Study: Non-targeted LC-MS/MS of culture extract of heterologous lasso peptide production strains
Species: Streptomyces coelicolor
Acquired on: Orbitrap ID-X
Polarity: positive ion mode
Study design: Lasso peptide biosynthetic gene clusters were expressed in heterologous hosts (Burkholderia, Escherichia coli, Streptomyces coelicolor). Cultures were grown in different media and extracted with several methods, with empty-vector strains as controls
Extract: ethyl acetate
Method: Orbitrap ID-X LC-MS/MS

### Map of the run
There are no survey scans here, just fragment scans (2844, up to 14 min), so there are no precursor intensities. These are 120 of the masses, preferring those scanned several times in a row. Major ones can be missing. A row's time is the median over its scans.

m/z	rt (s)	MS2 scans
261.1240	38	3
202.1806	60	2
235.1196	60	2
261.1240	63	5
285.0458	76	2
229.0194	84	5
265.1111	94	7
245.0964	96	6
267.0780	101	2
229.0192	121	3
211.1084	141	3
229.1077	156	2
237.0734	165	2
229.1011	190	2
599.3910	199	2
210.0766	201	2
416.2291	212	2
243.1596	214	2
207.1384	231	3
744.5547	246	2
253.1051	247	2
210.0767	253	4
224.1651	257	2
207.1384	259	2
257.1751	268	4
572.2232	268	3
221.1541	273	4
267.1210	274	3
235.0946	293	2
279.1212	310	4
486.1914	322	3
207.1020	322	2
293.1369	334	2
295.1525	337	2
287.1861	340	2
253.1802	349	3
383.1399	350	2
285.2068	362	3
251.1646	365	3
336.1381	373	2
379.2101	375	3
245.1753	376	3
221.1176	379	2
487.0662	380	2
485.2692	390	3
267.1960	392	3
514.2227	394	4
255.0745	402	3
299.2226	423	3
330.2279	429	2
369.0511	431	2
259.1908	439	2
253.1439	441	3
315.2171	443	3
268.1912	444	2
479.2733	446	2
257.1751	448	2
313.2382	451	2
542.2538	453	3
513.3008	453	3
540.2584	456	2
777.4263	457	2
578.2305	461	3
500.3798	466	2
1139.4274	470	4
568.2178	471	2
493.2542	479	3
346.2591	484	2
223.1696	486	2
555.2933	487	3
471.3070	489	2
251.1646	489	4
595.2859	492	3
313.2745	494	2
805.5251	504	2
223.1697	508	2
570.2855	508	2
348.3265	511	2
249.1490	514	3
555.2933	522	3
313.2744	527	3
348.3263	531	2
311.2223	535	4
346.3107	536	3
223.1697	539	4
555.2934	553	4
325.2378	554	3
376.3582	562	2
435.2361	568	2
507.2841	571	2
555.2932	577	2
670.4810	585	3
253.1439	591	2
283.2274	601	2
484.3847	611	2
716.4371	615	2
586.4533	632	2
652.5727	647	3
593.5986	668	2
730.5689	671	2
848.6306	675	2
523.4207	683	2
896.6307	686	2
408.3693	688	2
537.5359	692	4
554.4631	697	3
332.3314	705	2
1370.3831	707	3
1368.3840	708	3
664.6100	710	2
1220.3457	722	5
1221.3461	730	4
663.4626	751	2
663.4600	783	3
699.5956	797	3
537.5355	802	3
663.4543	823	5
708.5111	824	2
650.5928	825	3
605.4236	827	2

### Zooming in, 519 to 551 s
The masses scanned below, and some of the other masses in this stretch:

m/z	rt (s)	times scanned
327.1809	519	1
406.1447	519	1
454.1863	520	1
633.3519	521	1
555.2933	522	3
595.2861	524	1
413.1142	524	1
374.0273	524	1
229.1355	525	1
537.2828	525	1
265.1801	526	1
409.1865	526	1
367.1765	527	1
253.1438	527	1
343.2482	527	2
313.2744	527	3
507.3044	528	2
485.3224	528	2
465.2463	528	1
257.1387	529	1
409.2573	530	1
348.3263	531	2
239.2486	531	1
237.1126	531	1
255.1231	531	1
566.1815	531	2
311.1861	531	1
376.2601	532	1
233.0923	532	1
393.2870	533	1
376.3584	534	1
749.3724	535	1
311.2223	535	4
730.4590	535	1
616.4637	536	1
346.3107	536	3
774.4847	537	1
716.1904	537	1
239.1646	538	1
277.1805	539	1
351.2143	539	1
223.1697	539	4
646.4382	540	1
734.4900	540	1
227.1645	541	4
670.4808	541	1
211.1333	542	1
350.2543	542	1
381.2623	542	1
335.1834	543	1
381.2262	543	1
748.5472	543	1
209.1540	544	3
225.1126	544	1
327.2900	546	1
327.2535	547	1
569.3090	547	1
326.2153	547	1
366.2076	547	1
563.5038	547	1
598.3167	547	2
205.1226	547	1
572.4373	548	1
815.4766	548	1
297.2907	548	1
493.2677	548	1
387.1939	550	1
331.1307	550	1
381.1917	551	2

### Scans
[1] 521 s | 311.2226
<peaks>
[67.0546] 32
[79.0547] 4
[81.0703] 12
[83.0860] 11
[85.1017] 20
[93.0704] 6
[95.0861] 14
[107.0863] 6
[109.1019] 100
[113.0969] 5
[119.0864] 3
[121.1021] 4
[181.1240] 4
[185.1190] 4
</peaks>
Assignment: The ion is C18H31O4+. Estimated probability 0.96.
Fragment ions:
  67.0546 = C5H7+
  79.0547 = C6H7+
  81.0703 = C6H9+
  83.0860 = C6H11+
  85.1017 = C6H13+
  93.0704 = C7H9+
  95.0861 = C7H11+
  107.0863 = C8H11+
  109.1019 = C8H13+
  113.0969 = C7H13O+ (C11H18O3 lost)

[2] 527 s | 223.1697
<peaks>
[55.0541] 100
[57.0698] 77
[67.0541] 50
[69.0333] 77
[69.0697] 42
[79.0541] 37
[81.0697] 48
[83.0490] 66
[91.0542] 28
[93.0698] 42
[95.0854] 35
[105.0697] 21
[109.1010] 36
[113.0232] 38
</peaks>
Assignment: Ion C14H23O2+, likely [M+H]+ of C14H22O2; structure open. Estimated probability 0.84.
Fragment ions:
  55.0541 = C4H7+ (C10H16O2 lost)
  57.0698 = C4H9+ (C10H14O2 lost)
  67.0541 = C5H7+ (C9H16O2 lost)
  69.0333 = C4H5O+ (C10H18O lost)
  69.0697 = C5H9+ (C9H14O2 lost)
  79.0541 = C6H7+ (C8H16O2 lost)
  81.0697 = C6H9+ (C8H14O2 lost)
  83.0490 = C5H7O+ (C9H16O lost)
  91.0542 = C7H7+ (C7H16O2 lost)
  93.0698 = C7H9+ (C7H14O2 lost)
  95.0854 = C7H11+ (C7H12O2 lost)
  105.0697 = C8H9+ (C6H14O2 lost)
  109.1010 = C8H13+ (C6H10O2 lost)

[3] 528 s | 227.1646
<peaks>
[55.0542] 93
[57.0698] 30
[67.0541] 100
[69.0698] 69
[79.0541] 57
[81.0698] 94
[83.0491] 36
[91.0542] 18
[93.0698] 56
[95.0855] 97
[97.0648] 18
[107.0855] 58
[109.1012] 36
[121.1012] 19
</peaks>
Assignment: Ion C13H23O3+, likely [M+H]+ of C13H22O3; structure open. Estimated probability 0.87.
Fragment ions:
  55.0542 = C4H7+ (C9H16O3 lost)
  57.0698 = C4H9+ (C9H14O3 lost)
  67.0541 = C5H7+ (C8H16O3 lost)
  69.0698 = C5H9+ (C8H14O3 lost)
  79.0541 = C6H7+ (C7H16O3 lost)
  81.0698 = C6H9+ (C7H14O3 lost)
  83.0491 = C5H7O+ (C8H16O2 lost)
  91.0542 = C7H7+
  93.0698 = C7H9+ (C6H14O3 lost)
  95.0855 = C7H11+ (C6H12O3 lost)
  97.0648 = C6H9O+ (C7H14O2 lost)
  107.0855 = C8H11+ (C5H12O3 lost)
  109.1012 = C8H13+ (C5H10O3 lost)
  121.1012 = C9H13+ (C4H10O3 lost)

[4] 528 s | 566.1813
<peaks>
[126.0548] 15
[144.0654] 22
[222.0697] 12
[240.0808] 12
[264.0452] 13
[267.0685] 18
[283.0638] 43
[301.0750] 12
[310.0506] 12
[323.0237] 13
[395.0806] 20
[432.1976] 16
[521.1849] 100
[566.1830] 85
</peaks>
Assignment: Low-mass fragments fit 144.0654 C6H10NO3+, 126.0548 C6H8NO2+.

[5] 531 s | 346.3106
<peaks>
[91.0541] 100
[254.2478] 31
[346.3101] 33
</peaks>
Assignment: Ion C23H40NO+, likely [M]+ of C23H40NO; structure open. Estimated probability 0.89.
Chance of each structure for C23H40NO [M]+:
  CC(=O)CCCCCCCCCCCC[N+](C)(C)Cc1ccccc1, p=0.06
  CCCCCCCCCCCC(=O)CC[N+](C)(C)Cc1ccccc1 (in silico), p=0.04
  CCCCCCCCC(=O)CCCCC[N+](C)(C)Cc1ccccc1 (in silico), p=0.03
  something else, p=0.87
Fragment ions:
  91.0541 = C7H7+
  254.2478 = C16H32NO+ (C7H8 lost)
  346.3101 = C23H40NO+ (precursor)

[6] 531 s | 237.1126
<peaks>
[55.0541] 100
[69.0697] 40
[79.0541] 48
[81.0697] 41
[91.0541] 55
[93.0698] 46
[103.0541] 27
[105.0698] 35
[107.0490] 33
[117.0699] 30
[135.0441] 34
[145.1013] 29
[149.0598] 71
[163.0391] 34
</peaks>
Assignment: The ion is C13H17O4+. Estimated probability 1.00.
Fragment ions:
  55.0541 = C4H7+ (C9H10O4 lost)
  69.0697 = C5H9+ (C8H8O4 lost)
  79.0541 = C6H7+ (C7H10O4 lost)
  81.0697 = C6H9+ (C7H8O4 lost)
  91.0541 = C7H7+ (C6H10O4 lost)
  93.0698 = C7H9+ (C6H8O4 lost)
  103.0541 = C8H7+ (C5H10O4 lost)
  105.0698 = C8H9+ (C5H8O4 lost)
  107.0490 = C7H7O+ (C6H10O3 lost)
  117.0699 = C9H9+ (C4H8O4 lost)
  135.0441 = C8H7O2+ (C5H10O2 lost)
  145.1013 = C11H13+ (C2H4O4 lost)
  149.0598 = C9H9O2+ (C4H8O2 lost)
  163.0391 = C9H7O3+ (C4H10O lost)

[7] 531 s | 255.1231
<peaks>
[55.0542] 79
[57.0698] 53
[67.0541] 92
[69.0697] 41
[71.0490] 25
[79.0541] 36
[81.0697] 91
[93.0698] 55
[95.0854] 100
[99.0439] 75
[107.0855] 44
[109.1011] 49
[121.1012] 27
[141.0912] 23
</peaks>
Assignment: Tentative composition C13H19O5+. Estimated probability 0.85.
Fragment ions:
  55.0542 = C4H7+
  57.0698 = C4H9+ (C9H10O5 lost)
  67.0541 = C5H7+ (C8H12O5 lost)
  69.0697 = C5H9+ (C8H10O5 lost)
  71.0490 = C4H7O+ (C9H12O4 lost)
  79.0541 = C6H7+ (C7H12O5 lost)
  81.0697 = C6H9+ (C7H10O5 lost)
  93.0698 = C7H9+ (C6H10O5 lost)
  95.0854 = C7H11+ (C6H8O5 lost)
  99.0439 = C5H7O2+ (C8H12O3 lost)
  107.0855 = C8H11+ (C5H8O5 lost)
  109.1011 = C8H13+ (C5H6O5 lost)
  121.1012 = C9H13+ (C4H6O5 lost)
  141.0912 = C8H13O2+ (C5H6O3 lost)

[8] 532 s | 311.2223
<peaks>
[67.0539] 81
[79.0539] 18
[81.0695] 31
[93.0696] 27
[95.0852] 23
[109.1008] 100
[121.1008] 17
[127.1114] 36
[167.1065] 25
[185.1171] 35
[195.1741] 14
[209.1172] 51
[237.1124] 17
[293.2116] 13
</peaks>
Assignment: The ion is C18H31O4+. Estimated probability 0.99.
Fragment ions:
  67.0539 = C5H7+
  79.0539 = C6H7+
  81.0695 = C6H9+
  93.0696 = C7H9+
  95.0852 = C7H11+
  109.1008 = C8H13+
  121.1008 = C9H13+ (C9H18O4 lost)
  127.1114 = C8H15O+ (C10H16O3 lost)
  167.1065 = C10H15O2+ (C8H16O2 lost)
  185.1171 = C10H17O3+ (C8H14O lost)
  195.1741 = C13H23O+ (C5H8O3 lost)
  209.1172 = C12H17O3+ (C6H14O lost)
  293.2116 = C18H29O3+ (H2O lost)

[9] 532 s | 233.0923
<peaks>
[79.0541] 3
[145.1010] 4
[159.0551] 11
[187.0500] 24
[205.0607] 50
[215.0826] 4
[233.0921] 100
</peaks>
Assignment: [M+H]+ of C12H12N2O3: nalidixic acid, CCn1cc(C(=O)O)c(=O)c2ccc(C)nc21, or an isomer much like it. Estimated probability 0.96.
Chance of each structure for C12H12N2O3 [M+H]+:
  nalidixic acid, CCn1cc(C(=O)O)c(=O)c2ccc(C)nc21, p=0.47
  something else, p=0.53
Fragment ions:
  79.0541 = C6H7+ (C6H6N2O3 lost)
  145.1010 = C11H13+ (CN2O3 lost)
  159.0551 = C9H7N2O+ (C3H6O2 lost)
  187.0500 = C10H7N2O2+ (C2H6O lost)
  205.0607 = C10H9N2O3+ (C2H4 lost)
  233.0921 = C12H13N2O3+ (precursor)

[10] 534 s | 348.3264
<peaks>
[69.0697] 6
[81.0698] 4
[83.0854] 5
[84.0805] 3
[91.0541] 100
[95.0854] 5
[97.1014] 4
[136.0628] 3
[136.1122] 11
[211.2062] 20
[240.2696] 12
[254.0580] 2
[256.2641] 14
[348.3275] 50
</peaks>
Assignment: Ion C23H42NO+, likely [M]+ of C23H42NO; structure open. Estimated probability 0.85.
Chance of each structure for C23H42NO [M]+:
  CCCCCCCCCCCCC(O)C[N+](C)(C)Cc1ccccc1 (in silico), p=0.16
  something else, p=0.84
Fragment ions:
  69.0697 = C5H9+
  83.0854 = C6H11+
  91.0541 = C7H7+
  95.0854 = C7H11+
  136.1122 = C9H14N+
  211.2062 = C14H27O+ (C9H15N lost)
  256.2641 = C16H34NO+ (C7H8 lost)
  348.3275 = C23H42NO+ (precursor)

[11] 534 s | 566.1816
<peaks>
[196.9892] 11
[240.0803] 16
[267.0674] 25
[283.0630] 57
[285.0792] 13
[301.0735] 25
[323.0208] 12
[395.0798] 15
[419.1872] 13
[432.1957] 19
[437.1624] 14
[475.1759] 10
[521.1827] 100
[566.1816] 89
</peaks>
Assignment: Formula candidates: C33H28NO8+ 0.41; C25H32N3O10S+ 0.13.

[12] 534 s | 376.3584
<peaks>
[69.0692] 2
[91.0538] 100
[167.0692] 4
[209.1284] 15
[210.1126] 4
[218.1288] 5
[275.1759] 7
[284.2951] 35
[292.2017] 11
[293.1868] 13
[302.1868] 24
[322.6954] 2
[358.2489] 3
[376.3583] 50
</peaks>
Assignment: The ion is C25H46NO+. Estimated probability 1.00.
Chance of each structure for C25H46NO [M]+:
  benzyl-(2-hydroxyhexadecyl)-dimethylazanium, CCCCCCCCCCCCCCC(O)C[N+](C)(C)Cc1ccccc1, p=0.12
  C[N+](C)(CCCCCCCCCCCCCCCCO)Cc1ccccc1 (in silico), p=0.09
  something else, p=0.79
Fragment ions:
  91.0538 = C7H7+
  284.2951 = C18H38NO+ (C7H8 lost)
  376.3583 = C25H46NO+ (precursor)

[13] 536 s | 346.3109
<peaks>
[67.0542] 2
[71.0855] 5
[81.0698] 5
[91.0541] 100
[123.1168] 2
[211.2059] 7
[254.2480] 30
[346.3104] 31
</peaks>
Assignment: Ion C23H40NO+, likely [M]+ of C23H40NO; structure open. Estimated probability 0.89.
Chance of each structure for C23H40NO [M]+:
  CC(=O)CCCCCCCCCCCC[N+](C)(C)Cc1ccccc1, p=0.06
  CCCCCCCCCCCC(=O)CC[N+](C)(C)Cc1ccccc1 (in silico), p=0.04
  CCCCCCCCC(=O)CCCCC[N+](C)(C)Cc1ccccc1 (in silico), p=0.03
  something else, p=0.87
Fragment ions:
  71.0855 = C5H11+
  81.0698 = C6H9+
  91.0541 = C7H7+
  211.2059 = C14H27O+ (C9H13N lost)
  254.2480 = C16H32NO+ (C7H8 lost)
  346.3104 = C23H40NO+ (precursor)

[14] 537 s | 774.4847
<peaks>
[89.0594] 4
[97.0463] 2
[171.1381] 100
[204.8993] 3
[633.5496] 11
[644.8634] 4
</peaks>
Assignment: Tentative composition C34H73NNaO16+. This ion alone may not settle the call. Estimated probability 0.59.
Fragment ions:
  89.0594 = C4H9O2+
  171.1381 = C10H19O2+

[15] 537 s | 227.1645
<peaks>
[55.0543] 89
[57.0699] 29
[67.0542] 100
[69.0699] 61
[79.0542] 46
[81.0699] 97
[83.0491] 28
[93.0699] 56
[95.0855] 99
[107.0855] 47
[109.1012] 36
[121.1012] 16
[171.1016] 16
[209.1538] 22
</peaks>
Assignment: Ion C13H23O3+, likely [M+H]+ of C13H22O3; structure open. Estimated probability 0.87.
Fragment ions:
  55.0543 = C4H7+ (C9H16O3 lost)
  57.0699 = C4H9+ (C9H14O3 lost)
  67.0542 = C5H7+ (C8H16O3 lost)
  69.0699 = C5H9+ (C8H14O3 lost)
  79.0542 = C6H7+ (C7H16O3 lost)
  81.0699 = C6H9+ (C7H14O3 lost)
  83.0491 = C5H7O+ (C8H16O2 lost)
  93.0699 = C7H9+ (C6H14O3 lost)
  95.0855 = C7H11+ (C6H12O3 lost)
  107.0855 = C8H11+ (C5H12O3 lost)
  109.1012 = C8H13+ (C5H10O3 lost)
  121.1012 = C9H13+ (C4H10O3 lost)
  171.1016 = C9H15O3+ (C4H8 lost)
  209.1538 = C13H21O2+ (H2O lost)

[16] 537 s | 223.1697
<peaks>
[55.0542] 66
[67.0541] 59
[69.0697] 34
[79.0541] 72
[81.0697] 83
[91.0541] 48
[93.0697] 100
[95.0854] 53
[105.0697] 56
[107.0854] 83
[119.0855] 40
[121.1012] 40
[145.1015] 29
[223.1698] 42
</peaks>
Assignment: Level 3: related to the [M+H]+ ion of b-Caryophyllene oxide, C=C1CCC2OC2(C)CCC2C1CC2(C)C, with +O -CH2 (+1.9793 Da). So [M+H]+ of C14H22O2. The link is tentative.
Fragment ions:
  55.0542 = C4H7+ (C10H16O2 lost)
  67.0541 = C5H7+ (C9H16O2 lost)
  69.0697 = C5H9+ (C9H14O2 lost)
  79.0541 = C6H7+ (C8H16O2 lost)
  81.0697 = C6H9+ (C8H14O2 lost)
  91.0541 = C7H7+ (C7H16O2 lost)
  93.0697 = C7H9+ (C7H14O2 lost)
  95.0854 = C7H11+ (C7H12O2 lost)
  105.0697 = C8H9+ (C6H14O2 lost)
  107.0854 = C8H11+ (C6H12O2 lost)
  119.0855 = C9H11+ (C5H12O2 lost)
  121.1012 = C9H13+ (C5H10O2 lost)
  145.1015 = C11H13+
  223.1698 = C14H23O2+ (precursor)

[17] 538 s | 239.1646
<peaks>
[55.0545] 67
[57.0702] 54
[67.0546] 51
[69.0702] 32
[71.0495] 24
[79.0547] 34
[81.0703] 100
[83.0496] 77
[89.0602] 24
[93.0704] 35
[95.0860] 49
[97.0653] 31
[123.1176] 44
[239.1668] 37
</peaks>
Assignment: The ion is C14H23O3+. Estimated probability 1.00.
Fragment ions:
  55.0545 = C4H7+ (C10H16O3 lost)
  57.0702 = C4H9+ (C10H14O3 lost)
  67.0546 = C5H7+ (C9H16O3 lost)
  69.0702 = C5H9+ (C9H14O3 lost)
  71.0495 = C4H7O+ (C10H16O2 lost)
  79.0547 = C6H7+ (C8H16O3 lost)
  81.0703 = C6H9+ (C8H14O3 lost)
  83.0496 = C5H7O+ (C9H16O2 lost)
  93.0704 = C7H9+ (C7H14O3 lost)
  95.0860 = C7H11+ (C7H12O3 lost)
  97.0653 = C6H9O+ (C8H14O2 lost)
  123.1176 = C9H15+ (C5H8O3 lost)
  239.1668 = C14H23O3+ (precursor)

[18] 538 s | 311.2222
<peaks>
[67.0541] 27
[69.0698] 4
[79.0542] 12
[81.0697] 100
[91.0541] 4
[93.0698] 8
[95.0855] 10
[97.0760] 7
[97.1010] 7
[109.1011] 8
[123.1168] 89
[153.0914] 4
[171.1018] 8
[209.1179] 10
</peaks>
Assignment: The ion is C18H31O4+. Estimated probability 1.00.
Fragment ions:
  67.0541 = C5H7+
  69.0698 = C5H9+
  79.0542 = C6H7+
  81.0697 = C6H9+
  93.0698 = C7H9+
  95.0855 = C7H11+
  97.1010 = C7H13+
  109.1011 = C8H13+
  123.1168 = C9H15+ (C9H16O4 lost)
  153.0914 = C9H13O2+ (C9H18O2 lost)
  171.1018 = C9H15O3+ (C9H16O lost)
  209.1179 = C12H17O3+ (C6H14O lost)

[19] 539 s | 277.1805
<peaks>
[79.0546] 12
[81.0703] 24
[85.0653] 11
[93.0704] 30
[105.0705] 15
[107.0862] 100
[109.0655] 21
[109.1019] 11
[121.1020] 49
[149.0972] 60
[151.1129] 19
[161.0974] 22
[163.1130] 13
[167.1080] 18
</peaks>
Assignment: The ion is C17H25O3+. This ion alone may not settle the call. Estimated probability 0.91.
Fragment ions:
  79.0546 = C6H7+ (C11H18O3 lost)
  81.0703 = C6H9+ (C11H16O3 lost)
  85.0653 = C5H9O+ (C12H16O2 lost)
  93.0704 = C7H9+ (C10H16O3 lost)
  105.0705 = C8H9+ (C9H16O3 lost)
  107.0862 = C8H11+ (C9H14O3 lost)
  109.0655 = C7H9O+ (C10H16O2 lost)
  109.1019 = C8H13+ (C9H12O3 lost)
  121.1020 = C9H13+ (C8H12O3 lost)

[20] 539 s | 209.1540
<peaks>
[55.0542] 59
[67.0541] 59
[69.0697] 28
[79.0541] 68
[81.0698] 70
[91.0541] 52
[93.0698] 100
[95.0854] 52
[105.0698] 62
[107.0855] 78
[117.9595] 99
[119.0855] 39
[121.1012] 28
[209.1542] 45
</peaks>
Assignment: The ion is C13H21O2+. Estimated probability 1.00.
Fragment ions:
  55.0542 = C4H7+ (C9H14O2 lost)
  67.0541 = C5H7+ (C8H14O2 lost)
  69.0697 = C5H9+ (C8H12O2 lost)
  79.0541 = C6H7+ (C7H14O2 lost)
  81.0698 = C6H9+ (C7H12O2 lost)
  91.0541 = C7H7+ (C6H14O2 lost)
  93.0698 = C7H9+ (C6H12O2 lost)
  95.0854 = C7H11+ (C6H10O2 lost)
  105.0698 = C8H9+ (C5H12O2 lost)
  107.0855 = C8H11+ (C5H10O2 lost)
  119.0855 = C9H11+ (C4H10O2 lost)
  121.1012 = C9H13+ (C4H8O2 lost)
  209.1542 = C13H21O2+ (precursor)

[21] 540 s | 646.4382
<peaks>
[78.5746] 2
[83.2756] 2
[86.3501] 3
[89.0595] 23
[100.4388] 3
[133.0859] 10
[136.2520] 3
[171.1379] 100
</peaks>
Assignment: [M+NH4]+ of C30H60O13, probably CCCCCCCC(=O)OCCOCCOCCOCCOCCOCCOCCOCCOCCOCCOCCO. Estimated probability 0.72.
Chance of each structure for C30H60O13 [M+NH4]+:
  CCCCCCCC(=O)OCCOCCOCCOCCOCCOCCOCCOCCOCCOCCOCCO, p=0.72
  CCCCC(CC)C(=O)OCCOCCOCCOCCOCCOCCOCCOCCOCCOCCOCCO, p=0.07
  something else, p=0.21
Fragment ions:
  89.0595 = C4H9O2+ (*CCOCCO)
  133.0859 = C6H13O3+ (*CCOCCOCCO)
  171.1379 = C10H19O2+ (*CCOC(=O)CCCCCCC)

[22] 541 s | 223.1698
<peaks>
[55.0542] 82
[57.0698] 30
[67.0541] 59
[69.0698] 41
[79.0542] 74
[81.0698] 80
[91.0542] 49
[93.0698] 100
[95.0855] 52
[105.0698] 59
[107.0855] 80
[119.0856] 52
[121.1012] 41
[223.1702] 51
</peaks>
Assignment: The ion is C14H23O2+. Estimated probability 1.00.
Fragment ions:
  55.0542 = C4H7+ (C10H16O2 lost)
  57.0698 = C4H9+ (C10H14O2 lost)
  67.0541 = C5H7+ (C9H16O2 lost)
  69.0698 = C5H9+ (C9H14O2 lost)
  79.0542 = C6H7+ (C8H16O2 lost)
  81.0698 = C6H9+ (C8H14O2 lost)
  91.0542 = C7H7+ (C7H16O2 lost)
  93.0698 = C7H9+ (C7H14O2 lost)
  95.0855 = C7H11+ (C7H12O2 lost)
  105.0698 = C8H9+ (C6H14O2 lost)
  107.0855 = C8H11+ (C6H12O2 lost)
  119.0856 = C9H11+ (C5H12O2 lost)
  121.1012 = C9H13+ (C5H10O2 lost)
  223.1702 = C14H23O2+ (precursor)

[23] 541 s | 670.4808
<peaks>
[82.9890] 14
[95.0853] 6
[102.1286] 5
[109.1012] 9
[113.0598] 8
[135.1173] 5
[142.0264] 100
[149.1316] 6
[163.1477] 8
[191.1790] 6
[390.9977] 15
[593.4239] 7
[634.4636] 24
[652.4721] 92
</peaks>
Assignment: Ion C37H69NO7P+; neutral C37H68NO7P, RDBE 5; structure open.
Fragment ions:
  82.9890 = H4O3P+
  95.0853 = C7H11+
  102.1286 = C6H16N+
  109.1012 = C8H13+
  113.0598 = C6H9O2+
  135.1173 = C10H15+
  142.0264 = C2H9NO4P+
  149.1316 = C11H17+
  163.1477 = C12H19+
  191.1790 = C14H23+
  652.4721 = C37H67NO6P+ (H2O lost)

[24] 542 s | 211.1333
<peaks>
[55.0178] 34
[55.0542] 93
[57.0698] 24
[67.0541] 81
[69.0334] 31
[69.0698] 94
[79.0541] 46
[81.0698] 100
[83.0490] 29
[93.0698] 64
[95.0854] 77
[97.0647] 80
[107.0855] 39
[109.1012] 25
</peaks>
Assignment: Ion C12H19O3+, likely [M+H]+ of C12H18O3; structure open. Estimated probability 0.79.
Chance of each structure for C12H18O3 [M+H]+:
  2-furan-octanoic acid, O=C(O)CCCCCCCc1ccco1, p=0.14
  something else, p=0.86
Fragment ions:
  55.0178 = C3H3O+ (C9H16O2 lost)
  55.0542 = C4H7+ (C8H12O3 lost)
  57.0698 = C4H9+ (C8H10O3 lost)
  67.0541 = C5H7+ (C7H12O3 lost)
  69.0334 = C4H5O+ (C8H14O2 lost)
  69.0698 = C5H9+ (C7H10O3 lost)
  79.0541 = C6H7+ (C6H12O3 lost)
  81.0698 = C6H9+ (C6H10O3 lost)
  83.0490 = C5H7O+ (C7H12O2 lost)
  93.0698 = C7H9+ (C5H10O3 lost)
  95.0854 = C7H11+ (C5H8O3 lost)
  97.0647 = C6H9O+ (C6H10O2 lost)
  107.0855 = C8H11+ (C4H8O3 lost)
  109.1012 = C8H13+ (C4H6O3 lost)

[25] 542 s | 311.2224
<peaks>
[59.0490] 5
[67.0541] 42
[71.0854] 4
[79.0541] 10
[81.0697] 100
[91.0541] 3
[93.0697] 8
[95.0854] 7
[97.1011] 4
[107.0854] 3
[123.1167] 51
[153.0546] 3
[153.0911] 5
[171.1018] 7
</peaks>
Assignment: The ion is C18H31O4+. Estimated probability 1.00.
Fragment ions:
  59.0490 = C3H7O+
  67.0541 = C5H7+
  79.0541 = C6H7+
  81.0697 = C6H9+
  93.0697 = C7H9+
  95.0854 = C7H11+
  97.1011 = C7H13+
  123.1167 = C9H15+ (C9H16O4 lost)
  153.0911 = C9H13O2+ (C9H18O2 lost)
  171.1018 = C9H15O3+ (C9H16O lost)

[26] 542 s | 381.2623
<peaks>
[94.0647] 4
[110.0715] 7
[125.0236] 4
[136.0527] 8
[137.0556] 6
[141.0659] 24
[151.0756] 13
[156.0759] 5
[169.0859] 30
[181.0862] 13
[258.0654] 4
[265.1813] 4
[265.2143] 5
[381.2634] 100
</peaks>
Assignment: Low-mass fragments fit 151.0756 C9H11O2+, 141.0659 C6H9N2O2+, 125.0236 C6H5O3+, 110.0715 C5H8N3+, 94.0647 C6H8N+. Possible markers: 110.0715 (histidine immonium).

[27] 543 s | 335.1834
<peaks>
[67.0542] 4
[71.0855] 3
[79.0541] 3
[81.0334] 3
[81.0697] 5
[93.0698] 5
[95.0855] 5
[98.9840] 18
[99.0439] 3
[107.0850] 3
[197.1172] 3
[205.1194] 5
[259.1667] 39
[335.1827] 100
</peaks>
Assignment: Tentative composition C17H28NaO5+. Estimated probability 0.82.
Fragment ions:
  67.0542 = C5H7+
  71.0855 = C5H11+
  79.0541 = C6H7+
  81.0334 = C5H5O+
  81.0697 = C6H9+
  93.0698 = C7H9+
  95.0855 = C7H11+
  99.0439 = C5H7O2+
  107.0850 = C8H11+
  197.1172 = C11H17O3+ (C6H11NaO2 lost)
  205.1194 = C11H18NaO2+ (C6H10O3 lost)
  259.1667 = C15H24NaO2+ (C2H4O3 lost)
  335.1827 = C17H28NaO5+ (precursor)

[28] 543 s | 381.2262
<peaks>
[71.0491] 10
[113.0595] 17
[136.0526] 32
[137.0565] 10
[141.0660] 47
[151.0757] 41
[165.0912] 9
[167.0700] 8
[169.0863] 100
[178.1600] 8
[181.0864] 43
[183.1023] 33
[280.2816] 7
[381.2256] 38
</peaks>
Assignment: Low-mass fragments fit 169.0863 C9H13O3+, 165.0912 C10H13O2+, 151.0757 C9H11O2+, 141.0660 C6H9N2O2+, 113.0595 C6H9O2+, 71.0491 C4H7O+.

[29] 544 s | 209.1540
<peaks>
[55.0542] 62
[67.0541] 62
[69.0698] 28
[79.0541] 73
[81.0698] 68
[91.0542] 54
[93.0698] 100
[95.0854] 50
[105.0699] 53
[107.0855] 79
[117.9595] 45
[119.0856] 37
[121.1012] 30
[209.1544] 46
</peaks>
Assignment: The ion is C13H21O2+. Estimated probability 1.00.
Fragment ions:
  55.0542 = C4H7+ (C9H14O2 lost)
  67.0541 = C5H7+ (C8H14O2 lost)
  69.0698 = C5H9+ (C8H12O2 lost)
  79.0541 = C6H7+ (C7H14O2 lost)
  81.0698 = C6H9+ (C7H12O2 lost)
  91.0542 = C7H7+ (C6H14O2 lost)
  93.0698 = C7H9+ (C6H12O2 lost)
  95.0854 = C7H11+ (C6H10O2 lost)
  105.0699 = C8H9+ (C5H12O2 lost)
  107.0855 = C8H11+ (C5H10O2 lost)
  119.0856 = C9H11+ (C4H10O2 lost)
  121.1012 = C9H13+ (C4H8O2 lost)
  209.1544 = C13H21O2+ (precursor)

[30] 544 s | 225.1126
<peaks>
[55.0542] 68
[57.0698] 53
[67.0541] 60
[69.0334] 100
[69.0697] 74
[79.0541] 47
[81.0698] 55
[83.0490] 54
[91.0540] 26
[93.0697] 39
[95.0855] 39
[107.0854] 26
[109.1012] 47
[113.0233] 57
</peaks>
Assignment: Ion C12H17O4+, likely [M+H]+ of C12H16O4; structure open. Estimated probability 0.84.
Fragment ions:
  55.0542 = C4H7+ (C8H10O4 lost)
  57.0698 = C4H9+ (C8H8O4 lost)
  67.0541 = C5H7+ (C7H10O4 lost)
  69.0334 = C4H5O+ (C8H12O3 lost)
  69.0697 = C5H9+ (C7H8O4 lost)
  79.0541 = C6H7+ (C6H10O4 lost)
  81.0698 = C6H9+ (C6H8O4 lost)
  83.0490 = C5H7O+ (C7H10O3 lost)
  91.0540 = C7H7+ (C5H10O4 lost)
  93.0697 = C7H9+ (C5H8O4 lost)
  95.0855 = C7H11+ (C5H6O4 lost)
  107.0854 = C8H11+ (C4H6O4 lost)
  109.1012 = C8H13+ (C4H4O4 lost)
  113.0233 = C5H5O3+ (C7H12O lost)

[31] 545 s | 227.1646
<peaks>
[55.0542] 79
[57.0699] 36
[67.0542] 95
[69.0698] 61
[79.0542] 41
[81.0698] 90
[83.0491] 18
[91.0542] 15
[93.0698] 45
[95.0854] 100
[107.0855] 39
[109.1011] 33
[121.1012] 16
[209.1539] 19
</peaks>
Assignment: Precursor loses H2O to 209.1539. Low-mass fragments fit 121.1012 C9H13+, 109.1011 C8H13+, 107.0855 C8H11+, 95.0854 C7H11+, 93.0698 C7H9+, 83.0491 C5H7O+, 81.0698 C6H9+, 79.0542 C6H7+, 69.0698 C5H9+, 67.0542 C5H7+, 57.0699 C4H9+, 55.0542 C4H7+.

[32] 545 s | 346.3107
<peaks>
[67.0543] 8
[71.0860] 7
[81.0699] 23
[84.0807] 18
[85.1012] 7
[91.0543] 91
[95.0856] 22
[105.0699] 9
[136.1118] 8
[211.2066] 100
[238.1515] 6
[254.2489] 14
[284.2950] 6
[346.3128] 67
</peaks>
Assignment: Low-mass fragments fit 136.1118 C9H14N+, 105.0699 C8H9+, 95.0856 C7H11+, 91.0543 C7H7+, 85.1012 C6H13+, 84.0807 C5H10N+, 81.0699 C6H9+, 71.0860 C5H11+, 67.0543 C5H7+. Possible markers: 91.0543 (benzyl or tropylium), 84.0807 (lysine or pipecolate immonium).

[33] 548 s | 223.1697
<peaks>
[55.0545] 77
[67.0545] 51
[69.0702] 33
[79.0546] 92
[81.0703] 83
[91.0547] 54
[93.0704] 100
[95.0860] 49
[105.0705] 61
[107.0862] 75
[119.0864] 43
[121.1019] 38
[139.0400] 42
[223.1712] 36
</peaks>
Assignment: The ion is C14H23O2+. Estimated probability 1.00.
Fragment ions:
  55.0545 = C4H7+ (C10H16O2 lost)
  67.0545 = C5H7+ (C9H16O2 lost)
  69.0702 = C5H9+ (C9H14O2 lost)
  79.0546 = C6H7+ (C8H16O2 lost)
  81.0703 = C6H9+ (C8H14O2 lost)
  91.0547 = C7H7+ (C7H16O2 lost)
  93.0704 = C7H9+ (C7H14O2 lost)
  95.0860 = C7H11+ (C7H12O2 lost)
  105.0705 = C8H9+ (C6H14O2 lost)
  107.0862 = C8H11+ (C6H12O2 lost)
  119.0864 = C9H11+ (C5H12O2 lost)
  121.1019 = C9H13+ (C5H10O2 lost)
  223.1712 = C14H23O2+ (precursor)

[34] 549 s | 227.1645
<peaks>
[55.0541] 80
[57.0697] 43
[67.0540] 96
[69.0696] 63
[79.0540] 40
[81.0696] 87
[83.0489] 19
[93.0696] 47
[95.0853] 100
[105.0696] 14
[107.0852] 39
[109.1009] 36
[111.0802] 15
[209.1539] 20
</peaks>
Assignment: Precursor loses H2O to 209.1539. Low-mass fragments fit 111.0802 C7H11O+, 109.1009 C8H13+, 107.0852 C8H11+, 95.0853 C7H11+, 93.0696 C7H9+, 83.0489 C5H7O+, 81.0696 C6H9+, 79.0540 C6H7+, 69.0696 C5H9+, 67.0540 C5H7+, 57.0697 C4H9+, 55.0541 C4H7+.

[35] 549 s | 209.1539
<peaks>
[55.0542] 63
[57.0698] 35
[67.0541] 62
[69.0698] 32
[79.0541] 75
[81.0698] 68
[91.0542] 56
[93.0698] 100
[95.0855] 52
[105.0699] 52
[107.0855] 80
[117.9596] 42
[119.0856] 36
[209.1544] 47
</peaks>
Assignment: The ion is C13H21O2+. Estimated probability 1.00.
Fragment ions:
  55.0542 = C4H7+ (C9H14O2 lost)
  57.0698 = C4H9+ (C9H12O2 lost)
  67.0541 = C5H7+ (C8H14O2 lost)
  69.0698 = C5H9+ (C8H12O2 lost)
  79.0541 = C6H7+ (C7H14O2 lost)
  81.0698 = C6H9+ (C7H12O2 lost)
  91.0542 = C7H7+ (C6H14O2 lost)
  93.0698 = C7H9+ (C6H12O2 lost)
  95.0855 = C7H11+ (C6H10O2 lost)
  105.0699 = C8H9+ (C5H12O2 lost)
  107.0855 = C8H11+ (C5H10O2 lost)
  119.0856 = C9H11+ (C4H10O2 lost)
  209.1544 = C13H21O2+ (precursor)

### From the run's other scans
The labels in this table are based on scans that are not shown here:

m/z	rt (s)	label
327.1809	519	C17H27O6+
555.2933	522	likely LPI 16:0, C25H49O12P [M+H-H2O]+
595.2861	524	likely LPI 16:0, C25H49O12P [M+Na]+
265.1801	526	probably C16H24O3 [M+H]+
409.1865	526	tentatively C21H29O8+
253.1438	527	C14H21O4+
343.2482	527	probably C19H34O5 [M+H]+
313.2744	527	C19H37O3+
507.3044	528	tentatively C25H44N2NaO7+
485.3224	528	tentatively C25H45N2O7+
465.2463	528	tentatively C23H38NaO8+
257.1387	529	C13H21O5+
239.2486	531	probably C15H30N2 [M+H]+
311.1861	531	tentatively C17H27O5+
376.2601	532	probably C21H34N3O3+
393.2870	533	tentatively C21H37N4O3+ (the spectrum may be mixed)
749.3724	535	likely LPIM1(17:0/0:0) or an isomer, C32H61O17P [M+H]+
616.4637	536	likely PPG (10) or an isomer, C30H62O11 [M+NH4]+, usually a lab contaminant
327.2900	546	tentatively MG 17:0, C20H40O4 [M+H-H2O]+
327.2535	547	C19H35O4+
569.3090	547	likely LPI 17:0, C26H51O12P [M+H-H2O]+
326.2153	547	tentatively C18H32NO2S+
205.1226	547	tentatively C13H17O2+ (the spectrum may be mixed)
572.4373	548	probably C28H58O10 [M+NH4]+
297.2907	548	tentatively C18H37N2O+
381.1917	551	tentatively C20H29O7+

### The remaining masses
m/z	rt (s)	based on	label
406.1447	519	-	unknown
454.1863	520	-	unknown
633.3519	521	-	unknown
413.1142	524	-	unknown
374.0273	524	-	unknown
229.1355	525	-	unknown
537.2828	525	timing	probably [M+H-2H2O]+ of the molecule that gives 555.2933 (likely LPI 16:0)
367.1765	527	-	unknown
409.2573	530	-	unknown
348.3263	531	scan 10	probably C23H42NO [M]+
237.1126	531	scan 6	C13H17O4+
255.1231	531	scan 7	tentatively C13H19O5+
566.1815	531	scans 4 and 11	unknown
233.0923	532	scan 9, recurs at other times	nalidixic acid or an isomer, C12H12N2O3 [M+H]+ (perhaps background, or a peak's tail)
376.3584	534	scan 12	C25H46NO+
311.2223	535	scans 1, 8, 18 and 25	C18H31O4+
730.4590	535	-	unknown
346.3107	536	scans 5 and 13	probably C23H40NO [M]+
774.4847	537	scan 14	tentatively C34H73NNaO16+
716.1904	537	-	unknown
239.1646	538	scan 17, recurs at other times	C14H23O3+ (perhaps background, or a peak's tail)
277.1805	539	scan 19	probably C17H25O3+
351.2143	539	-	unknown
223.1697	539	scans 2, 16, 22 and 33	probably C14H22O2 [M+H]+
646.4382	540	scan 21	likely CCCCCCCC(=O)OCCOCCOCCOCCOCCOCCOCCOCCOCCOCCOCCO, C30H60O13 [M+NH4]+, usually a lab contaminant
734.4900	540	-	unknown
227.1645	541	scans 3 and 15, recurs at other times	probably C13H22O3 [M+H]+ (perhaps background, or a peak's tail)
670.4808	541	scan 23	C37H69NO7P+
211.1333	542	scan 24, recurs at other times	probably C12H18O3 [M+H]+ (perhaps background, or a peak's tail)
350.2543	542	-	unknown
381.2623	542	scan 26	unknown
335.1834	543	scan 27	tentatively C17H28NaO5+
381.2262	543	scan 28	unknown
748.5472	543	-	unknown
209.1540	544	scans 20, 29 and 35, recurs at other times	C13H21O2+ (perhaps background, or a peak's tail)
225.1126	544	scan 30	probably C12H16O4 [M+H]+
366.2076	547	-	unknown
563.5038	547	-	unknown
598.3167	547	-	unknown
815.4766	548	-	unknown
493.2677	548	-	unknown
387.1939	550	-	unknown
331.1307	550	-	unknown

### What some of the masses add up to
- At 522 s, 2 masses probably come from one molecule, likely LPI 16:0 (C25H49O12P): 555.2933 [M+H-H2O]+ and 537.2828 [M+H-2H2O]+.